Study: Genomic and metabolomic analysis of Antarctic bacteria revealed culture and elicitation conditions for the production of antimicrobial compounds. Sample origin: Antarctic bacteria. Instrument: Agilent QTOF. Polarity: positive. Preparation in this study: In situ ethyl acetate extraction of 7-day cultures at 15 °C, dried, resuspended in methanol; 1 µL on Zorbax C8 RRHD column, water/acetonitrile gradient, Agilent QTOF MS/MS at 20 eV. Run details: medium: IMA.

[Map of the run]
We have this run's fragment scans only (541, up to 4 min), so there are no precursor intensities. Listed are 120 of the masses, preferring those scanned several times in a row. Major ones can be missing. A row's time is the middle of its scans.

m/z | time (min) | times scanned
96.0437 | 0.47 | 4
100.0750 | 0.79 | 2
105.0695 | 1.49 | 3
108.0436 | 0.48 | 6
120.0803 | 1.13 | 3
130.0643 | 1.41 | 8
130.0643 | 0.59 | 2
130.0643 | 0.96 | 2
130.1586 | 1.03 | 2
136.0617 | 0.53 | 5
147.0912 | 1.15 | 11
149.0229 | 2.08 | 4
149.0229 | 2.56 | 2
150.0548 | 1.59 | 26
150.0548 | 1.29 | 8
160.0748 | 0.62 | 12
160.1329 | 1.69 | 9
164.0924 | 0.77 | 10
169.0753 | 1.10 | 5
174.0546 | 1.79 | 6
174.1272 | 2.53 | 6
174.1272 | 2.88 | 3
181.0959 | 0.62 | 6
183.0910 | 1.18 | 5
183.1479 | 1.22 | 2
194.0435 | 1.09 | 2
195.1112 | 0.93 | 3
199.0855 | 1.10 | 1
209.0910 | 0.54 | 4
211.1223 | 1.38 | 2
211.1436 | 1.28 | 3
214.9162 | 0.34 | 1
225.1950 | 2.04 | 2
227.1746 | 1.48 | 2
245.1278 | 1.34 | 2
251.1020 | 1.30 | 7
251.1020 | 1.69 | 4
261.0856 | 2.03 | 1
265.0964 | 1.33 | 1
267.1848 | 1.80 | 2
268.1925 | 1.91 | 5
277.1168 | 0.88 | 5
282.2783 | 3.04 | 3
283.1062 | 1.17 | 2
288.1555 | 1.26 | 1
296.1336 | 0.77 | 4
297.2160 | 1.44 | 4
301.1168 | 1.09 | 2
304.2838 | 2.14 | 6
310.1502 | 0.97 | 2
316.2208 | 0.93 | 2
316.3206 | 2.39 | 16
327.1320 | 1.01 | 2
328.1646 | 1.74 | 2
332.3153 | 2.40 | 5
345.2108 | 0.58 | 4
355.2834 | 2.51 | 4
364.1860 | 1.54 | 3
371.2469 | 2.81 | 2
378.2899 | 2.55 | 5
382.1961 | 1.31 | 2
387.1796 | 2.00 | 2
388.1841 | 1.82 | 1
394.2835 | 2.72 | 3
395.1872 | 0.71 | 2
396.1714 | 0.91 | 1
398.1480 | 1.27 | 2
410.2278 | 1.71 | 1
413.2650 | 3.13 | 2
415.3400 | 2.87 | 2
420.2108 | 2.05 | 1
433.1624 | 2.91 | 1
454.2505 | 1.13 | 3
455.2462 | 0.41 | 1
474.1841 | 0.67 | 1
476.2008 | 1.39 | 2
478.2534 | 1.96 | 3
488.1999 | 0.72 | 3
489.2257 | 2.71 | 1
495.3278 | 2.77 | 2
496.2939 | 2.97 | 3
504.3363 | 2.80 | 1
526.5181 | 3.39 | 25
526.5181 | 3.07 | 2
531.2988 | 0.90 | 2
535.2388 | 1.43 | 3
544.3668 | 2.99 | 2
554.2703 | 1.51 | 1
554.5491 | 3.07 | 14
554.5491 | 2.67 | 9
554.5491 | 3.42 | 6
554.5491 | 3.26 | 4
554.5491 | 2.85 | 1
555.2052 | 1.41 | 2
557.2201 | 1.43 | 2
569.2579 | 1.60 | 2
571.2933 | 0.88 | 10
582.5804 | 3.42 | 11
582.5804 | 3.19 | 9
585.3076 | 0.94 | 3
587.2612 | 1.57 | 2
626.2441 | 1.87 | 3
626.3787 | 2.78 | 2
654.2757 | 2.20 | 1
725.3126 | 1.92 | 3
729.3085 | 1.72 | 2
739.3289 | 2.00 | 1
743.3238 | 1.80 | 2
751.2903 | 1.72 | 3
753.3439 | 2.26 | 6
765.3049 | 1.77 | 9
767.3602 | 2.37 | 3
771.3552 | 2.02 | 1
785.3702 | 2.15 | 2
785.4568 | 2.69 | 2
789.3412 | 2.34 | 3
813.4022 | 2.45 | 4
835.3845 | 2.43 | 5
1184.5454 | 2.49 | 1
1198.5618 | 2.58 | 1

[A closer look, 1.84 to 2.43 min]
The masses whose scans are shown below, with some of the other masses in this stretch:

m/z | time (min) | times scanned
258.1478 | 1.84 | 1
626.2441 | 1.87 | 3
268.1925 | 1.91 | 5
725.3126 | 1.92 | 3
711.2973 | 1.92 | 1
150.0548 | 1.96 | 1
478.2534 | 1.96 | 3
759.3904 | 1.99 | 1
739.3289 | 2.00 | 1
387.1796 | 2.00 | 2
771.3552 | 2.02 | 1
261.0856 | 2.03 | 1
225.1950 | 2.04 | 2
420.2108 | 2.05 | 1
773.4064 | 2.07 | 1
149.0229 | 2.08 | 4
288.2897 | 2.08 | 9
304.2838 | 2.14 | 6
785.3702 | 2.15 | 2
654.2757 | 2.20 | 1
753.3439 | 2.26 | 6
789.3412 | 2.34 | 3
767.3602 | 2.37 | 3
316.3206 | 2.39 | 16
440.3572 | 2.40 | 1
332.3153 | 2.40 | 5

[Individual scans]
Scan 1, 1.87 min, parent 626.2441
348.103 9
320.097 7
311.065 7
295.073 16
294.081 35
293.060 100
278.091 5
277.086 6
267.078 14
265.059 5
Ranked ion formulas (unconfirmed): C29H40NO14+, score 0.21.

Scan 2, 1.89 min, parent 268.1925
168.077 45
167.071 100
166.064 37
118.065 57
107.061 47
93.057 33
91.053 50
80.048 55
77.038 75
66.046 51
No confident match or formula.

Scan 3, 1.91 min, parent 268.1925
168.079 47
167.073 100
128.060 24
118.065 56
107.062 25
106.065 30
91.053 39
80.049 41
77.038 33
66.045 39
No confident match or formula.

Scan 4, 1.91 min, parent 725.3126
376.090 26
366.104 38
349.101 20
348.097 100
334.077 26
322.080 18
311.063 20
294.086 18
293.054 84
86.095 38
Small ions: 86.095 C5H12N+.

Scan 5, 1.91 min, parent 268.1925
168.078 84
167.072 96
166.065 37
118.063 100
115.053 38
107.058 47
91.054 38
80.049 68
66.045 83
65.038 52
Small ions: 91.054 C7H7+, 80.049 C5H6N+.

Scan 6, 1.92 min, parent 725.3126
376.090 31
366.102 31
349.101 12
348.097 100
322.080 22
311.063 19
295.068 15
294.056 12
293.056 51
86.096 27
Small ions: 86.096 C5H12N+.

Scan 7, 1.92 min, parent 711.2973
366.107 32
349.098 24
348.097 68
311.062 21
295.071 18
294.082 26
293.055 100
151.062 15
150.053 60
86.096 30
Best ion formula, uncertain: C34H43N6O11+. Another ion of the same compound would help confirm this.
Peak assignments: 86.096 = C5H12N+ | 151.062 = C6H7N4O+

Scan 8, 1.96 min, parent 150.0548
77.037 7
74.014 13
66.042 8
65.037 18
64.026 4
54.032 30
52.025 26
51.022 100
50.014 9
The ion is C8H8NO2+.
Peak assignments: 51.022 = C4H3+ | 65.037 = C5H5+ | 77.037 = C6H5+

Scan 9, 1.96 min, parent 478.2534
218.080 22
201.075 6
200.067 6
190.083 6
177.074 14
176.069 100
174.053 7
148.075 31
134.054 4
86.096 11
Small ions: 86.096 C5H12N+. Ranked ion formulas (unconfirmed): C24H36N3O7+, score 0.10.

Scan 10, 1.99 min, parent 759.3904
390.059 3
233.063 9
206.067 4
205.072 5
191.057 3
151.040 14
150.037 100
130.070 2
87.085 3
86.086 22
Formula C41H49F3N8O3 ([M+H]+), rings plus double bonds: 20. No structure assigned.
Peak assignments: 150.037 = C5H6F2NO2+

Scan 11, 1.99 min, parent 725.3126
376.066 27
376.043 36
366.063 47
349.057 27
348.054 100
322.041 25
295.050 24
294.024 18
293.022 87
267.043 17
Ranked ion formulas (unconfirmed): C39H49O13+, score 0.12.

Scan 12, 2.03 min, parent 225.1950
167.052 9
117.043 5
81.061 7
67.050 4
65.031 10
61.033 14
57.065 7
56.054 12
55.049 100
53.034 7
The ion is C13H25N2O+. This scan alone may not settle the call. Some main peaks are unassigned, so the spectrum may be mixed.

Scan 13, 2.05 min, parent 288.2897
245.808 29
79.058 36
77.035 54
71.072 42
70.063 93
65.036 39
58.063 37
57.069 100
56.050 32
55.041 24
The ion is C17H38NO2+. Some main peaks are unassigned, so the spectrum may be mixed.

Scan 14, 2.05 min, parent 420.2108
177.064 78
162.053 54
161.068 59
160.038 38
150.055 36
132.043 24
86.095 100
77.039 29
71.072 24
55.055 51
Small ions: 86.095 C5H12N+, 77.039 C6H5+, 55.055 C4H7+. Ranked ion formulas (unconfirmed): C21H30N3O6+, score 0.18.

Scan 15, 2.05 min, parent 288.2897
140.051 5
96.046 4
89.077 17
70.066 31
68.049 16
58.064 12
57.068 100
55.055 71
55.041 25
Best ion formula, uncertain: C17H38NO2+.
Peak assignments: 55.055 = C4H7+ | 57.068 = C4H9+ | 58.064 = C3H8N+ | 68.049 = C4H6N+ | 70.066 = C4H8N+
Chance of each structure for C17H34O2 [M+NH4]+: 0.14 Isopropyl myristate, CCCCCCCCCCCCCC(=O)OC(C)C | 0.06 7-Methyloctyl octanoate, CCCCCCCC(=O)OCCCCCCC(C)C | 0.05 Nonyl octanoate, CCCCCCCCCOC(=O)CCCCCCC | 0.05 octyl 7-methyloctanoate, CCCCCCCCOC(=O)CCCCCC(C)C | 0.70 none of these

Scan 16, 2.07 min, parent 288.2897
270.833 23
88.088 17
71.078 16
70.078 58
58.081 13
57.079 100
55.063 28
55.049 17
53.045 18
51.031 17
The ion is C17H38NO2+. This scan alone may not settle the call. Some main peaks are unassigned, so the spectrum may be mixed.

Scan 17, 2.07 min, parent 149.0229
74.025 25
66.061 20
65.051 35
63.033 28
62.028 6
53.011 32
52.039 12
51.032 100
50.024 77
Best ion formula, uncertain: C8H5O3+. Some main peaks are unassigned, so the spectrum may be mixed.

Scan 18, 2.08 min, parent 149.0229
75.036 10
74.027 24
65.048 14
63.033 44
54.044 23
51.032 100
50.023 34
Best ion formula, uncertain: C8H5O3+. Some main peaks are unassigned, so the spectrum may be mixed.

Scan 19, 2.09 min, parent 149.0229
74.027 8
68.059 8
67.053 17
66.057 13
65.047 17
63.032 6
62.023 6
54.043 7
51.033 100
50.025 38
Best ion formula, uncertain: C8H5O3+. Some main peaks are unassigned, so the spectrum may be mixed.

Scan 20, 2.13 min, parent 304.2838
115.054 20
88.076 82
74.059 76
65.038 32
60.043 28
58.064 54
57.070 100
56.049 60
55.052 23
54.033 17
Ion C17H38NO3+, likely [M+H]+ of C17H37NO3; structure open.
Peak assignments: 54.033 = C3H4N+ | 56.049 = C3H6N+ | 57.070 = C4H9+ | 58.064 = C3H8N+ | 60.043 = C2H6NO+ | 65.038 = C5H5+ | 74.059 = C3H8NO+ | 88.076 = C4H10NO+
Chance of each structure for C17H37NO3 [M+H]+: 0.12 N,N-bis(2-hydroxyethyl)tridecan-1-amine oxide, CCCCCCCCCCCCC[N+]([O-])(CCO)CCO | 0.03 CCCCCCCCCCCC[N+]([O-])(CCO)CCCO (in silico) | 0.85 none of these

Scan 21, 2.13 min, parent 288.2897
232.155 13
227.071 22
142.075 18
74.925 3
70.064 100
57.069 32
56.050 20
Best ion formula, uncertain: C17H38NO2+.
Peak assignments: 56.050 = C3H6N+ | 57.069 = C4H9+ | 70.064 = C4H8N+
Chance of each structure for C17H34O2 [M+NH4]+: 0.14 Isopropyl myristate, CCCCCCCCCCCCCC(=O)OC(C)C | 0.05 Ethyl pentadecanoate, CCCCCCCCCCCCCCC(=O)OCC | 0.05 Nonyl octanoate, CCCCCCCCCOC(=O)CCCCCCC | 0.04 6-methylheptyl nonanoate, CCCCCCCCC(=O)OCCCCCC(C)C | 0.03 octyl 7-methyloctanoate, CCCCCCCCOC(=O)CCCCCC(C)C | 0.69 none of these

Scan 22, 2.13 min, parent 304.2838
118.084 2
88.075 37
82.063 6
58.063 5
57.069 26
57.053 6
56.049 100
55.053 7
Ion C17H38NO3+, likely [M+H]+ of C17H37NO3; structure open.
Peak assignments: 55.053 = C4H7+ | 56.049 = C3H6N+ | 57.069 = C4H9+ | 88.075 = C4H10NO+
Chance of each structure for C17H37NO3 [M+H]+: 0.12 N,N-bis(2-hydroxyethyl)tridecan-1-amine oxide, CCCCCCCCCCCCC[N+]([O-])(CCO)CCO | 0.03 CCCCCCCCCCCC[N+]([O-])(CCO)CCCO (in silico) | 0.85 none of these

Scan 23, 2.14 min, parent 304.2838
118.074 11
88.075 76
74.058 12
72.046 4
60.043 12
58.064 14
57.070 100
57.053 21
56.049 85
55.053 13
Ion C17H38NO3+, likely [M+H]+ of C17H37NO3; structure open.
Peak assignments: 55.053 = C4H7+ | 56.049 = C3H6N+ | 57.070 = C4H9+ | 58.064 = C3H8N+ | 60.043 = C2H6NO+ | 72.046 = C3H6NO+ | 74.058 = C3H8NO+ | 88.075 = C4H10NO+
Chance of each structure for C17H37NO3 [M+H]+: 0.12 N,N-bis(2-hydroxyethyl)tridecan-1-amine oxide, CCCCCCCCCCCCC[N+]([O-])(CCO)CCO | 0.03 CCCCCCCCCCCC[N+]([O-])(CCO)CCCO (in silico) | 0.85 none of these

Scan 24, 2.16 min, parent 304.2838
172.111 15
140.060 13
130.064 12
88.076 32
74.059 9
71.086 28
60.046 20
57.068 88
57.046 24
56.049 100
Ion C17H38NO3+, likely [M+H]+ of C17H37NO3; structure open.
Peak assignments: 56.049 = C3H6N+ | 60.046 = C2H6NO+ | 71.086 = C5H11+ | 74.059 = C3H8NO+ | 88.076 = C4H10NO+
Chance of each structure for C17H37NO3 [M+H]+: 0.12 N,N-bis(2-hydroxyethyl)tridecan-1-amine oxide, CCCCCCCCCCCCC[N+]([O-])(CCO)CCO | 0.03 CCCCCCCCCCCC[N+]([O-])(CCO)CCCO (in silico) | 0.85 none of these

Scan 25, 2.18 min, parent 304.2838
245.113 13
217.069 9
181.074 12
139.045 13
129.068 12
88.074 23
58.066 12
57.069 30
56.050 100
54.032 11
Ion C17H38NO3+, likely [M+H]+ of C17H37NO3; structure open.
Peak assignments: 54.032 = C3H4N+ | 56.050 = C3H6N+ | 57.069 = C4H9+ | 58.066 = C3H8N+
Chance of each structure for C17H37NO3 [M+H]+: 0.12 N,N-bis(2-hydroxyethyl)tridecan-1-amine oxide, CCCCCCCCCCCCC[N+]([O-])(CCO)CCO | 0.03 CCCCCCCCCCCC[N+]([O-])(CCO)CCCO (in silico) | 0.85 none of these

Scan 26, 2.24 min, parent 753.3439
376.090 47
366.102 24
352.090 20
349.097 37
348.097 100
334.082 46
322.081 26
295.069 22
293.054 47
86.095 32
Small ions: 86.095 C5H12N+.

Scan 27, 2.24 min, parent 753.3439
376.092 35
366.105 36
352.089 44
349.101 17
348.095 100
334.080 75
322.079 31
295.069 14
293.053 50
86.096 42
Small ions: 86.096 C5H12N+.

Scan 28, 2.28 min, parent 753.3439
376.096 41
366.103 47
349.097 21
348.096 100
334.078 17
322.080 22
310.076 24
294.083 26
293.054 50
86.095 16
Small ions: 86.095 C5H12N+.

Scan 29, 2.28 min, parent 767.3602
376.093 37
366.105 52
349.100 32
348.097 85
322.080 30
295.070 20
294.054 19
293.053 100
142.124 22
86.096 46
Small ions: 86.096 C5H12N+.

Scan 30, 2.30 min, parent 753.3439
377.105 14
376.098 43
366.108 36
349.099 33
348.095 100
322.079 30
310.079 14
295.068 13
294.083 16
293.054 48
No confident match or formula.

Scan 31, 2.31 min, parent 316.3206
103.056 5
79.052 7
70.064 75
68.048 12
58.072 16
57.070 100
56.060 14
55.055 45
Tentatively 2-[2-hydroxyethyl(pentadecyl)amino]ethanol, CCCCCCCCCCCCCCCN(CCO)CCO or a related isomer (C19H41NO2, [M+H]+).
Peak assignments: 55.055 = C4H7+ | 57.070 = C4H9+ | 68.048 = C4H6N+ | 70.064 = C4H8N+

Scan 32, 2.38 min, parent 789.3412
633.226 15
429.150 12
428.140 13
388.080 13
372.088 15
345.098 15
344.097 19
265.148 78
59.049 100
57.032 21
Small ions: 59.049 C3H7O+.

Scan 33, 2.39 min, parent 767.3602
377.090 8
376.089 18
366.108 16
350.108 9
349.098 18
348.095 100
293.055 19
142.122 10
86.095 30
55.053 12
Small ions: 86.095 C5H12N+, 55.053 C4H7+.

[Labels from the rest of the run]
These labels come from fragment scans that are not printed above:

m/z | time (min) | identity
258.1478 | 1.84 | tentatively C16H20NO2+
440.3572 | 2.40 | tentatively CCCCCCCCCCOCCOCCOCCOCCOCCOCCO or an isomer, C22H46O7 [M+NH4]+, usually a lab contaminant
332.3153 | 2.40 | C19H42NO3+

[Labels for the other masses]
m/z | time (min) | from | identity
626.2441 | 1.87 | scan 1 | unknown
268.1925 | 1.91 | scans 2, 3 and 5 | unknown
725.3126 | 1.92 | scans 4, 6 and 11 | unknown
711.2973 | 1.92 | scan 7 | tentatively C34H43N6O11+
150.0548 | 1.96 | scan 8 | C8H8NO2+
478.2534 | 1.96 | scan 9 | unknown
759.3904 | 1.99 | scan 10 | probably C41H49F3N8O3 [M+H]+
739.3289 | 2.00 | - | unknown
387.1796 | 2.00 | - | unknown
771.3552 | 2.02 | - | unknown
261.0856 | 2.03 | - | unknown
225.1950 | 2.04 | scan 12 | probably C13H25N2O+ (the spectrum may be mixed)
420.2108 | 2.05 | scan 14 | unknown
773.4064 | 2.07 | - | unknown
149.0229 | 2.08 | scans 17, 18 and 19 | tentatively C8H5O3+ (the spectrum may be mixed)
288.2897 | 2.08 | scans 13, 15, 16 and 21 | probably C17H38NO2+ (the spectrum may be mixed)
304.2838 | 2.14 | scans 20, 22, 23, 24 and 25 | probably C17H37NO3 [M+H]+
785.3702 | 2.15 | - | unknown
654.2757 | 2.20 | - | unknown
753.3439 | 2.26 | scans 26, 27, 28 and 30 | unknown
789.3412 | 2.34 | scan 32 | unknown
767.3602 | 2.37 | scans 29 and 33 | unknown
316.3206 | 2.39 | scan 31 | tentatively 2-[2-hydroxyethyl(pentadecyl)amino]ethanol or an isomer, C19H41NO2 [M+H]+, usually a lab contaminant